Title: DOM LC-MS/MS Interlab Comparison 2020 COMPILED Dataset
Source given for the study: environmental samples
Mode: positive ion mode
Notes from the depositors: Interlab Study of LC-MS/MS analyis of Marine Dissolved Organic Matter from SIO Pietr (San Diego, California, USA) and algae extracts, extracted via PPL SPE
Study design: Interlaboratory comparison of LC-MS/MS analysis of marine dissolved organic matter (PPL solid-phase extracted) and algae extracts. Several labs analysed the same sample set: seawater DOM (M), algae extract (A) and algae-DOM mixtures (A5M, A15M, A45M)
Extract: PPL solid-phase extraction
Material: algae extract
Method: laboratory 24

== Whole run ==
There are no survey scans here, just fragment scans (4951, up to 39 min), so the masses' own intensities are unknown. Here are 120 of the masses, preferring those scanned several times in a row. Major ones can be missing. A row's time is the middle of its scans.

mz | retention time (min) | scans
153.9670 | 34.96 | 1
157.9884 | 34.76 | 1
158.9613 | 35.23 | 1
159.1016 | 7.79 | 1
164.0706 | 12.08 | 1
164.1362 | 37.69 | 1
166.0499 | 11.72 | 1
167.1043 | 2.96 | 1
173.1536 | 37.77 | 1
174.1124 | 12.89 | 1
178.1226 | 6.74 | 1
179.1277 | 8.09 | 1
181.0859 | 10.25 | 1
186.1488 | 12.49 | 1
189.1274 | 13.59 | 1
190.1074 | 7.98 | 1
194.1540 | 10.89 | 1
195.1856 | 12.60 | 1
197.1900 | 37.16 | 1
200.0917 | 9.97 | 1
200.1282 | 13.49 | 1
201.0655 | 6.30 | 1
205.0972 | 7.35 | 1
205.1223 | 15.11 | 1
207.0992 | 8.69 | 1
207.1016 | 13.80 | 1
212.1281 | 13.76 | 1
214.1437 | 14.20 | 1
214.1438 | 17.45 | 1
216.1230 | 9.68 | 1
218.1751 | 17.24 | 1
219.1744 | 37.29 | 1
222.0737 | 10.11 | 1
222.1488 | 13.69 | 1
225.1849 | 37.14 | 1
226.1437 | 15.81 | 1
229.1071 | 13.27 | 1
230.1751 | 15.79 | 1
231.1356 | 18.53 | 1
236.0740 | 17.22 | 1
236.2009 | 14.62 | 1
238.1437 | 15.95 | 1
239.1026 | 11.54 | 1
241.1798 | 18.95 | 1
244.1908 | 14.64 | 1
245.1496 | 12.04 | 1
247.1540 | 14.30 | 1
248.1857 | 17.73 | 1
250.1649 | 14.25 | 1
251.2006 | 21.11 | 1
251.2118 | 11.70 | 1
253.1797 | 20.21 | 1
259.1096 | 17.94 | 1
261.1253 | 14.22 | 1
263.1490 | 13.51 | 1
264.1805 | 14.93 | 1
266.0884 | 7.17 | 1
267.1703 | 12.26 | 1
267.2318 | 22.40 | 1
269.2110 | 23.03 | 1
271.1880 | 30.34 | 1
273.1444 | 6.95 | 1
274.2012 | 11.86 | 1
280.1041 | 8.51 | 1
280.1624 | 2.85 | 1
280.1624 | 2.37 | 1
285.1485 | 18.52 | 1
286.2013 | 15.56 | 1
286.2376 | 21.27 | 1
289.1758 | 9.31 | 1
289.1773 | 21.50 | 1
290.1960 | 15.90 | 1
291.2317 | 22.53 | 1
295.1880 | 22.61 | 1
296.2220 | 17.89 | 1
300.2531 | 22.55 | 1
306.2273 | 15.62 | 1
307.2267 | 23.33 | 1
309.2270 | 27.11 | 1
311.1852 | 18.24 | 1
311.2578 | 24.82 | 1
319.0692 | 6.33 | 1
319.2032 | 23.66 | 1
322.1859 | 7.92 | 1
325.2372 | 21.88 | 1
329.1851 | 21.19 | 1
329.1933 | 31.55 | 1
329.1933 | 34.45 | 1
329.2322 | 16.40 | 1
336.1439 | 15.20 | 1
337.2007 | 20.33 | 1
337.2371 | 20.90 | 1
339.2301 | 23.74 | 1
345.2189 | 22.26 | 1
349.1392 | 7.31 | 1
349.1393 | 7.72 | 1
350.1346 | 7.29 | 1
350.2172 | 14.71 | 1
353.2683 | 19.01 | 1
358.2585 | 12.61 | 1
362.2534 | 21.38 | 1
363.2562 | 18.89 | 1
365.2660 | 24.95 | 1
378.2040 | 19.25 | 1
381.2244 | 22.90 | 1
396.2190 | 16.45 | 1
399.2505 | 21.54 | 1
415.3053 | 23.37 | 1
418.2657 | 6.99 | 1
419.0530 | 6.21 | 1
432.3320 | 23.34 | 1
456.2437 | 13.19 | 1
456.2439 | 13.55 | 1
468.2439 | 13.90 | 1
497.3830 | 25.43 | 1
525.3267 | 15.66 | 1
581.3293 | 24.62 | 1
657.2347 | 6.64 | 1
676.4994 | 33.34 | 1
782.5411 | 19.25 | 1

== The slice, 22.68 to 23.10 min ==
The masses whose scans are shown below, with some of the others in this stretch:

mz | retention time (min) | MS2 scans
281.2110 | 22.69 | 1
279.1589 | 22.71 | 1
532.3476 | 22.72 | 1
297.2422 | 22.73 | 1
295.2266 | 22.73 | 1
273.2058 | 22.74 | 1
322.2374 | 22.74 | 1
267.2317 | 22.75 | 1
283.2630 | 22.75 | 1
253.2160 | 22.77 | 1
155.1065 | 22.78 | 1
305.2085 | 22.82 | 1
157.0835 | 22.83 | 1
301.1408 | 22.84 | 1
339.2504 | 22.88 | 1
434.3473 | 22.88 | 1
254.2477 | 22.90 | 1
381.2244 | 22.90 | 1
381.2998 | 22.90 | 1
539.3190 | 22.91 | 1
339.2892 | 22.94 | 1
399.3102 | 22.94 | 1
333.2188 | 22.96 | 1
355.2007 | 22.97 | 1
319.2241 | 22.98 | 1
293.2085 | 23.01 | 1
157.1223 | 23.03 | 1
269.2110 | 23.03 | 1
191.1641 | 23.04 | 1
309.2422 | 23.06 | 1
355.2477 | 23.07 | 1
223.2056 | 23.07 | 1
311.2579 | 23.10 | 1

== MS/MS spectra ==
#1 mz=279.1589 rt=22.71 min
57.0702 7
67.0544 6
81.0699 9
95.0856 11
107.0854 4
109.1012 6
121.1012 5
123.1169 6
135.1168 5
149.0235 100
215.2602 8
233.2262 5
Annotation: C16H23O4+; most likely C16H22O4 as [M+H]+. No structure assigned. Estimated probability 0.93. Class: Benzene and substituted derivatives.
Peak formulas, by exact mass:
- 57.0702 = C4H9+
- 67.0544 = C5H7+
- 81.0699 = C6H9+
- 95.0856 = C7H11+
- 107.0854 = C8H11+
- 109.1012 = C8H13+
- 123.1169 = C9H15+
- 135.1168 = C10H15+
- 149.0235 = C8H5O3+

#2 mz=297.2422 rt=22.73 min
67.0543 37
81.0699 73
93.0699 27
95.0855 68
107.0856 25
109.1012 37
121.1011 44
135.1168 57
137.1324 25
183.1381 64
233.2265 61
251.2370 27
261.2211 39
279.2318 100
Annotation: Ion formula C18H33O3+; adduct and structure open. Estimated probability 1.00.
Peak formulas, by exact mass:
- 67.0543 = C5H7+
- 81.0699 = C6H9+
- 93.0699 = C7H9+
- 95.0855 = C7H11+
- 107.0856 = C8H11+
- 109.1012 = C8H13+
- 135.1168 = C10H15+
- 137.1324 = C10H17+
- 183.1381 = C11H19O2+
- 233.2265 = C17H29+
- 251.2370 = C17H31O+
- 261.2211 = C18H29O+
- 279.2318 = C18H31O2+

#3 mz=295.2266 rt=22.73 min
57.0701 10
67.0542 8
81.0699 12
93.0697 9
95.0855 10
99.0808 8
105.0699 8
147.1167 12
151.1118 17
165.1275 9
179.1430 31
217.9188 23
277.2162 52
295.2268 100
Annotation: C18H31O3+; most likely C18H30O3 as [M+H]+. No structure assigned. Estimated probability 0.85.
Peak formulas, by exact mass:
- 57.0701 = C4H9+
- 67.0542 = C5H7+
- 81.0699 = C6H9+
- 93.0697 = C7H9+
- 95.0855 = C7H11+
- 99.0808 = C6H11O+
- 105.0699 = C8H9+
- 147.1167 = C11H15+
- 151.1118 = C10H15O+
- 165.1275 = C11H17O+
- 179.1430 = C12H19O+
- 277.2162 = C18H29O2+
- 295.2268 = C18H31O3+ (precursor)

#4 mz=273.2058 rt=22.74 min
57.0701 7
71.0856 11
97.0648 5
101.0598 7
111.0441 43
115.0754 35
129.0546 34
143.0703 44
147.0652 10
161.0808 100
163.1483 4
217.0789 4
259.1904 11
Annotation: C15H29O4+; most likely C15H28O4 as [M+H]+. No structure assigned. Estimated probability 0.97. Class: Fatty Acyls.
Peak formulas, by exact mass:
- 57.0701 = C4H9+
- 71.0856 = C5H11+
- 97.0648 = C6H9O+
- 101.0598 = C5H9O2+
- 111.0441 = C6H7O2+
- 115.0754 = C6H11O2+
- 129.0546 = C6H9O3+
- 143.0703 = C7H11O3+
- 147.0652 = C6H11O4+
- 161.0808 = C7H13O4+
- 163.1483 = C12H19+
- 259.1904 = C14H27O4+

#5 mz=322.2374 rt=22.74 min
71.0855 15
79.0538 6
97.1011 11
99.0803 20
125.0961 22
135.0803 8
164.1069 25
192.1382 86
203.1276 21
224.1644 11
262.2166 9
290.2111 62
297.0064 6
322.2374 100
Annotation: C19H32NO3+; most likely C19H31NO3 as [M+H]+. No structure assigned. Estimated probability 0.98. Class: Organooxygen compounds.
Peak formulas, by exact mass:
- 71.0855 = C5H11+
- 79.0538 = C6H7+
- 97.1011 = C7H13+
- 99.0803 = C6H11O+
- 125.0961 = C8H13O+
- 135.0803 = C9H11O+
- 164.1069 = C10H14NO+
- 192.1382 = C12H18NO+
- 224.1644 = C13H22NO2+
- 262.2166 = C17H28NO+
- 290.2111 = C18H28NO2+
- 322.2374 = C19H32NO3+ (precursor)

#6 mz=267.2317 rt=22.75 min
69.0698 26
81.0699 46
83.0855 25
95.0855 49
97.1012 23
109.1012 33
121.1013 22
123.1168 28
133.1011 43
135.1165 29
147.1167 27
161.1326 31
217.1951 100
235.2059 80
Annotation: Tentatively the lipid FA 16:1;O methyl ester (C17H32O3, [M+H-H2O]+). Estimated probability 0.55.
Peak formulas, by exact mass:
- 69.0698 = C5H9+
- 81.0699 = C6H9+
- 83.0855 = C6H11+
- 95.0855 = C7H11+
- 97.1012 = C7H13+
- 109.1012 = C8H13+
- 123.1168 = C9H15+
- 133.1011 = C10H13+
- 135.1165 = C10H15+
- 217.1951 = C16H25+
- 235.2059 = C16H27O+

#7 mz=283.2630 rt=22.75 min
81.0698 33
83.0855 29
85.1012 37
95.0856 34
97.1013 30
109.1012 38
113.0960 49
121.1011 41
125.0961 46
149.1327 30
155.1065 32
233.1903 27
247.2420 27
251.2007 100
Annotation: C18H35O2+; most likely C18H34O2 as [M+H]+. No structure assigned. Estimated probability 0.83.
Peak formulas, by exact mass:
- 81.0698 = C6H9+
- 83.0855 = C6H11+
- 85.1012 = C6H13+
- 95.0856 = C7H11+
- 97.1013 = C7H13+
- 109.1012 = C8H13+
- 113.0960 = C7H13O+
- 125.0961 = C8H13O+
- 149.1327 = C11H17+
- 155.1065 = C9H15O2+
- 247.2420 = C18H31+

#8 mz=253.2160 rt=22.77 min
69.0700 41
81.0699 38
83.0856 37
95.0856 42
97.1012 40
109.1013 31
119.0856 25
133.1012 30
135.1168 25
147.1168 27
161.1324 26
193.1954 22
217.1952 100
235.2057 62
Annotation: Ion formula C16H29O2+; adduct and structure open. Estimated probability 1.00. Class: Fatty Acyls.
Peak formulas, by exact mass:
- 69.0700 = C5H9+
- 81.0699 = C6H9+
- 83.0856 = C6H11+
- 95.0856 = C7H11+
- 97.1012 = C7H13+
- 109.1013 = C8H13+
- 119.0856 = C9H11+
- 133.1012 = C10H13+
- 135.1168 = C10H15+
- 193.1954 = C14H25+
- 217.1952 = C16H25+
- 235.2057 = C16H27O+

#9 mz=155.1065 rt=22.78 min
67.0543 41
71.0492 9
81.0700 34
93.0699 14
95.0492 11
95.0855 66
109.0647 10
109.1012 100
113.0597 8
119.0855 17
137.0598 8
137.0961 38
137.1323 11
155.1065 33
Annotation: Ion formula C9H15O2+; adduct and structure open. Estimated probability 1.00.
Peak formulas, by exact mass:
- 67.0543 = C5H7+
- 71.0492 = C4H7O+
- 81.0700 = C6H9+
- 93.0699 = C7H9+
- 95.0492 = C6H7O+
- 95.0855 = C7H11+
- 109.0647 = C7H9O+
- 109.1012 = C8H13+
- 113.0597 = C6H9O2+
- 119.0855 = C9H11+
- 137.0961 = C9H13O+
- 155.1065 = C9H15O2+ (precursor)

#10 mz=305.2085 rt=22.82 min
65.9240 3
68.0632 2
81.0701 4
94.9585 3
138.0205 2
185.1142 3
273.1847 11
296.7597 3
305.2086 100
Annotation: Ion formula C17H30NaO3+; adduct and structure open. This ion alone may not settle the call.

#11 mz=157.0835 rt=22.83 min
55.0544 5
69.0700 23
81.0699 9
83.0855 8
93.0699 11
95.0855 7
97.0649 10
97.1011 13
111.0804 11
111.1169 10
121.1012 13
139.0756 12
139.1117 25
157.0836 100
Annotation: C6H14NaO3+; most likely C6H14O3 as [M+Na]+. No structure assigned.

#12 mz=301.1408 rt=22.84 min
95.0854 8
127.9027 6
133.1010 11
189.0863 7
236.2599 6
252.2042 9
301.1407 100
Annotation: Ion formula C16H22NaO4+; adduct and structure open. This ion alone may not settle the call.

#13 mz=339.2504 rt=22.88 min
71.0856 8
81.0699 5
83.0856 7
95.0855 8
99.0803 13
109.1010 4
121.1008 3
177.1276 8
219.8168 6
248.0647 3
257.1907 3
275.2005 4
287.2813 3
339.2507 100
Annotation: Low-mass fragments fit 109.1010 C8H13+, 99.0803 C6H11O+, 95.0855 C7H11+, 83.0856 C6H11+, 81.0699 C6H9+, 71.0856 C5H11+.

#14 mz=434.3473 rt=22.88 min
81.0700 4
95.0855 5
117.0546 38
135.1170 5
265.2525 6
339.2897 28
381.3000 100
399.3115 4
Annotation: Best ion formula, uncertain: C23H48NO6+.
Peak formulas, by exact mass:
- 81.0700 = C6H9+
- 95.0855 = C7H11+
- 117.0546 = C5H9O3+
- 135.1170 = C10H15+
- 339.2897 = C21H39O3+
- 381.3000 = C23H41O4+
- 399.3115 = C23H43O5+

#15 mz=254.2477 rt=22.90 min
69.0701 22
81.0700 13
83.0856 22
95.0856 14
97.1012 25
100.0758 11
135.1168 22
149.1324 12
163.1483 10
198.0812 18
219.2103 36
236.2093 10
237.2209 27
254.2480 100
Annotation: Tentatively the lipid FA 16:1 amide (C16H31NO, [M+H]+). Estimated probability 0.52.
Peak formulas, by exact mass:
- 69.0701 = C5H9+
- 81.0700 = C6H9+
- 83.0856 = C6H11+
- 95.0856 = C7H11+
- 97.1012 = C7H13+
- 100.0758 = C5H10NO+
- 135.1168 = C10H15+
- 219.2103 = C16H27+
- 237.2209 = C16H29O+
- 254.2480 = C16H32NO+ (precursor)

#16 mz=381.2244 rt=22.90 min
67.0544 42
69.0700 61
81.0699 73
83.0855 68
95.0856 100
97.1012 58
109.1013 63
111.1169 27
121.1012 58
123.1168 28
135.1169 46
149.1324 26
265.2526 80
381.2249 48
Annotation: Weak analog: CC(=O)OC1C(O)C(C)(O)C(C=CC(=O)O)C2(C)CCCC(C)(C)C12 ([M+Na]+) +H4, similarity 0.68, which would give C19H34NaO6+. Ranked ion formulas (unconfirmed): C19H34NaO6+, score 0.11. Low-mass fragments fit 149.1324 C11H17+, 135.1169 C10H15+, 123.1168 C9H15+, 111.1169 C8H15+, 109.1013 C8H13+, 97.1012 C7H13+, 95.0856 C7H11+, 83.0855 C6H11+, 81.0699 C6H9+, 69.0700 C5H9+, 67.0544 C5H7+.

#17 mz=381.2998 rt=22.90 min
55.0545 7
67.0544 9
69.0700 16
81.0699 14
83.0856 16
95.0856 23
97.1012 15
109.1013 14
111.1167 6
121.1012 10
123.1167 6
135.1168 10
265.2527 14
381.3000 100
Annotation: Ion formula C23H41O4+; adduct and structure open. Estimated probability 1.00. Class: Glycerolipids.
Peak formulas, by exact mass:
- 55.0545 = C4H7+
- 67.0544 = C5H7+
- 69.0700 = C5H9+
- 81.0699 = C6H9+
- 83.0856 = C6H11+
- 95.0856 = C7H11+
- 97.1012 = C7H13+
- 109.1013 = C8H13+
- 111.1167 = C8H15+
- 123.1167 = C9H15+
- 135.1168 = C10H15+
- 265.2527 = C18H33O+
- 381.3000 = C23H41O4+ (precursor)

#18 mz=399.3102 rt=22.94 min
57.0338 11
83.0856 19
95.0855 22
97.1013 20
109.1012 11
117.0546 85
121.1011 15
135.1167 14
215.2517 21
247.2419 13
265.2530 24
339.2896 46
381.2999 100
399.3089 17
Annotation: Best ion formula, uncertain: C23H43O5+.
Peak formulas, by exact mass:
- 57.0338 = C3H5O+
- 83.0856 = C6H11+
- 95.0855 = C7H11+
- 97.1013 = C7H13+
- 109.1012 = C8H13+
- 117.0546 = C5H9O3+
- 135.1167 = C10H15+
- 247.2419 = C18H31+
- 265.2530 = C18H33O+
- 339.2896 = C21H39O3+
- 381.2999 = C23H41O4+
- 399.3089 = C23H43O5+ (precursor)

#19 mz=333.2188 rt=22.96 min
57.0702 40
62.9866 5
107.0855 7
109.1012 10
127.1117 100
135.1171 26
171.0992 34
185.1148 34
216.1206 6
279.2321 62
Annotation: Low-mass fragments fit 135.1171 C10H15+, 127.1117 C8H15O+, 109.1012 C8H13+, 107.0855 C8H11+, 57.0702 C4H9+.

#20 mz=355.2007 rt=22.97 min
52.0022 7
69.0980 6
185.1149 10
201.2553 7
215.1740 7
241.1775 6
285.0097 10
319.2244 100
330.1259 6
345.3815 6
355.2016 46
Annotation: Neutral losses: HCl to 319.2244.

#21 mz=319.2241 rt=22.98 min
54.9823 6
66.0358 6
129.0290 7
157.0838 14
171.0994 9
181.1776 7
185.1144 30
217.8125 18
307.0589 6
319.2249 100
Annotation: Best ion formula, uncertain: C18H32NaO3+. This ion alone may not settle the call. Estimated probability 0.88.
Peak formulas, by exact mass:
- 157.0838 = C6H14NaO3+
- 171.0994 = C7H16NaO3+
- 185.1144 = C8H18NaO3+
- 319.2249 = C18H32NaO3+ (precursor)

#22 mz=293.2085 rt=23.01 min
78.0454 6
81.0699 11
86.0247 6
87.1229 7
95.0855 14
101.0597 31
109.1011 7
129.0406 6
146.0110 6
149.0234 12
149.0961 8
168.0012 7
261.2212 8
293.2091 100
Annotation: C16H30NaO3+; most likely C16H30O3 as [M+Na]+. No structure assigned. Estimated probability 0.90. Class: Fatty Acyls. This ion alone may not settle the call.
Peak formulas, by exact mass:
- 81.0699 = C6H9+
- 95.0855 = C7H11+
- 101.0597 = C5H9O2+
- 109.1011 = C8H13+
- 149.0961 = C10H13O+
- 293.2091 = C16H30NaO3+ (precursor)

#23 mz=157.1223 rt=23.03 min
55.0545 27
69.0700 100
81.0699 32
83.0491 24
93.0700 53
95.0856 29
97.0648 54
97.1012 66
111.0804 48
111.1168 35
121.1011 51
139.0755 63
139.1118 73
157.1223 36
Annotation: C9H17O2+; most likely C9H16O2 as [M+H]+. No structure assigned. Estimated probability 0.94. Class: Lactones.
Peak formulas, by exact mass:
- 55.0545 = C4H7+
- 69.0700 = C5H9+
- 81.0699 = C6H9+
- 83.0491 = C5H7O+
- 93.0700 = C7H9+
- 95.0856 = C7H11+
- 97.0648 = C6H9O+
- 97.1012 = C7H13+
- 111.0804 = C7H11O+
- 111.1168 = C8H15+
- 139.1118 = C9H15O+
- 157.1223 = C9H17O2+ (precursor)
Candidates for C9H16O2 [M+H]+, with the chance of each:
- Hept-trans-2-en-1-yl acetate, CCCCC=CCOC(C)=O: 0.03
- hex-2-en-1-yl propanoate, CCCC=CCOC(=O)CC: 0.03
- Delta-nonalactone, CCCCC1CCCC(=O)O1: 0.03
- Allyl hexanoate, C=CCOC(=O)CCCCC: 0.03
- none of these: 0.88

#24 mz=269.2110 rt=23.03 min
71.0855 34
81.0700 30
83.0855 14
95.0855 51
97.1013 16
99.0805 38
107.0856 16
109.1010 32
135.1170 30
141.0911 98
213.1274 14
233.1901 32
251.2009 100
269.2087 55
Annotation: Ion formula C16H29O3+; adduct and structure open. Estimated probability 0.98.
Peak formulas, by exact mass:
- 71.0855 = C5H11+
- 81.0700 = C6H9+
- 83.0855 = C6H11+
- 95.0855 = C7H11+
- 97.1013 = C7H13+
- 99.0805 = C6H11O+
- 107.0856 = C8H11+
- 109.1010 = C8H13+
- 135.1170 = C10H15+
- 141.0911 = C8H13O2+
- 233.1901 = C16H25O+
- 251.2009 = C16H27O2+
- 269.2087 = C16H29O3+ (precursor)

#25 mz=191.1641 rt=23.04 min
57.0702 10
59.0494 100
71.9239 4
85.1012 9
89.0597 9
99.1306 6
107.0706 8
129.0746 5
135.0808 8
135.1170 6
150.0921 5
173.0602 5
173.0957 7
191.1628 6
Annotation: C10H23O3+; most likely C10H22O3 as [M+H]+. No structure assigned. Estimated probability 0.96. Class: Organooxygen compounds.
Peak formulas, by exact mass:
- 57.0702 = C4H9+
- 59.0494 = C3H7O+
- 85.1012 = C6H13+
- 89.0597 = C4H9O2+
- 107.0706 = C4H11O3+
- 191.1628 = C10H23O3+ (precursor)

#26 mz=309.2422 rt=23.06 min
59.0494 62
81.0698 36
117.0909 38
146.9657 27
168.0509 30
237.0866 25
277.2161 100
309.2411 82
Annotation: Best ion formula, uncertain: C19H33O3+. Estimated probability 0.83.
Peak formulas, by exact mass:
- 59.0494 = C3H7O+
- 81.0698 = C6H9+
- 117.0909 = C6H13O2+
- 277.2161 = C18H29O2+
- 309.2411 = C19H33O3+ (precursor)

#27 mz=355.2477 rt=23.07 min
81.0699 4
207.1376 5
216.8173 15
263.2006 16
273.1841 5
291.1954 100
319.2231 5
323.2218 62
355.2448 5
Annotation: C20H35O5+; most likely C20H34O5 as [M+H]+. No structure assigned. Estimated probability 0.73.
Peak formulas, by exact mass:
- 81.0699 = C6H9+
- 207.1376 = C13H19O2+
- 263.2006 = C17H27O2+
- 273.1841 = C18H25O2+
- 291.1954 = C18H27O3+
- 323.2218 = C19H31O4+
- 355.2448 = C20H35O5+ (precursor)

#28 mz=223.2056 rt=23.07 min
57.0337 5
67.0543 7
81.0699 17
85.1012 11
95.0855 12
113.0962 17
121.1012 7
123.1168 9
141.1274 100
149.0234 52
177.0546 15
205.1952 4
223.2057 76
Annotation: C15H27O+; most likely C15H26O as [M+H]+. No structure assigned. Estimated probability 0.87.
Peak formulas, by exact mass:
- 57.0337 = C3H5O+
- 67.0543 = C5H7+
- 81.0699 = C6H9+
- 85.1012 = C6H13+
- 95.0855 = C7H11+
- 113.0962 = C7H13O+
- 123.1168 = C9H15+
- 141.1274 = C9H17O+
- 205.1952 = C15H25+
- 223.2057 = C15H27O+ (precursor)
Candidates for C15H26O [M+H]+, with the chance of each:
- CCCCCCC(=O)C=CC1CCCCC1 (in silico): 0.07
- pentadeca-12,14-dien-7-one, C=CC=CCCCCC(=O)CCCCCC: 0.04
- none of these: 0.89

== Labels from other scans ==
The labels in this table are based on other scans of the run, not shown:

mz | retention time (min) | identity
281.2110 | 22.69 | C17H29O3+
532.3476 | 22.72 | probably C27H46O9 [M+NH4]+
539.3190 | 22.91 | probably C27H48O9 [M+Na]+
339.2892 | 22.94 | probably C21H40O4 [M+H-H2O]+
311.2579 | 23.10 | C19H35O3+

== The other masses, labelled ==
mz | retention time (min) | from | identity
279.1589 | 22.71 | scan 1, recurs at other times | probably C16H22O4 [M+H]+ (perhaps background, or a peak's tail)
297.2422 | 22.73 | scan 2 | C18H33O3+
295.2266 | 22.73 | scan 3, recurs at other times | probably C18H30O3 [M+H]+ (perhaps background, or a peak's tail)
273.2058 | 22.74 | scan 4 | probably C15H28O4 [M+H]+
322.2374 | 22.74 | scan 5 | probably C19H31NO3 [M+H]+
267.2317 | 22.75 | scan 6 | tentatively FA 16:1;O methyl ester, C17H32O3 [M+H-H2O]+
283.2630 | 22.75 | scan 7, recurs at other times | probably C18H34O2 [M+H]+ (perhaps background, or a peak's tail)
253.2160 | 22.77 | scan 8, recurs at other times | C16H29O2+ (perhaps background, or a peak's tail)
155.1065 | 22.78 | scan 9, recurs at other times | C9H15O2+ (perhaps background, or a peak's tail)
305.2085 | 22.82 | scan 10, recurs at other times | probably C17H30NaO3+ (perhaps background, or a peak's tail)
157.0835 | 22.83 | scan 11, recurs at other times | probably C6H14O3 [M+Na]+ (perhaps background, or a peak's tail)
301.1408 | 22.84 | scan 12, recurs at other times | probably C16H22NaO4+ (perhaps background, or a peak's tail)
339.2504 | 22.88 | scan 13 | not assigned
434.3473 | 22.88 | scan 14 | tentatively C23H48NO6+
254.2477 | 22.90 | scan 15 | tentatively FA 16:1 amide, C16H31NO [M+H]+, usually a lab contaminant
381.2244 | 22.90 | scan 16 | not assigned
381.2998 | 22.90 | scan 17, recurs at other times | C23H41O4+ (perhaps background, or a peak's tail)
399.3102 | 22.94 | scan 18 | tentatively C23H43O5+
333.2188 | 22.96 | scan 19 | not assigned
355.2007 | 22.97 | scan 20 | not assigned
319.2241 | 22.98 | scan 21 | tentatively C18H32NaO3+
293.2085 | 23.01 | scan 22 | probably C16H30O3 [M+Na]+
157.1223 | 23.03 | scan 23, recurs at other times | probably C9H16O2 [M+H]+ (perhaps background, or a peak's tail)
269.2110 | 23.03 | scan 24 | C16H29O3+
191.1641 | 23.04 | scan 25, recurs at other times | probably C10H22O3 [M+H]+ (perhaps background, or a peak's tail)
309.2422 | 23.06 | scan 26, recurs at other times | tentatively C19H33O3+ (perhaps background, or a peak's tail)
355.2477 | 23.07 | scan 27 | probably C20H34O5 [M+H]+
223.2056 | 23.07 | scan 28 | probably C15H26O [M+H]+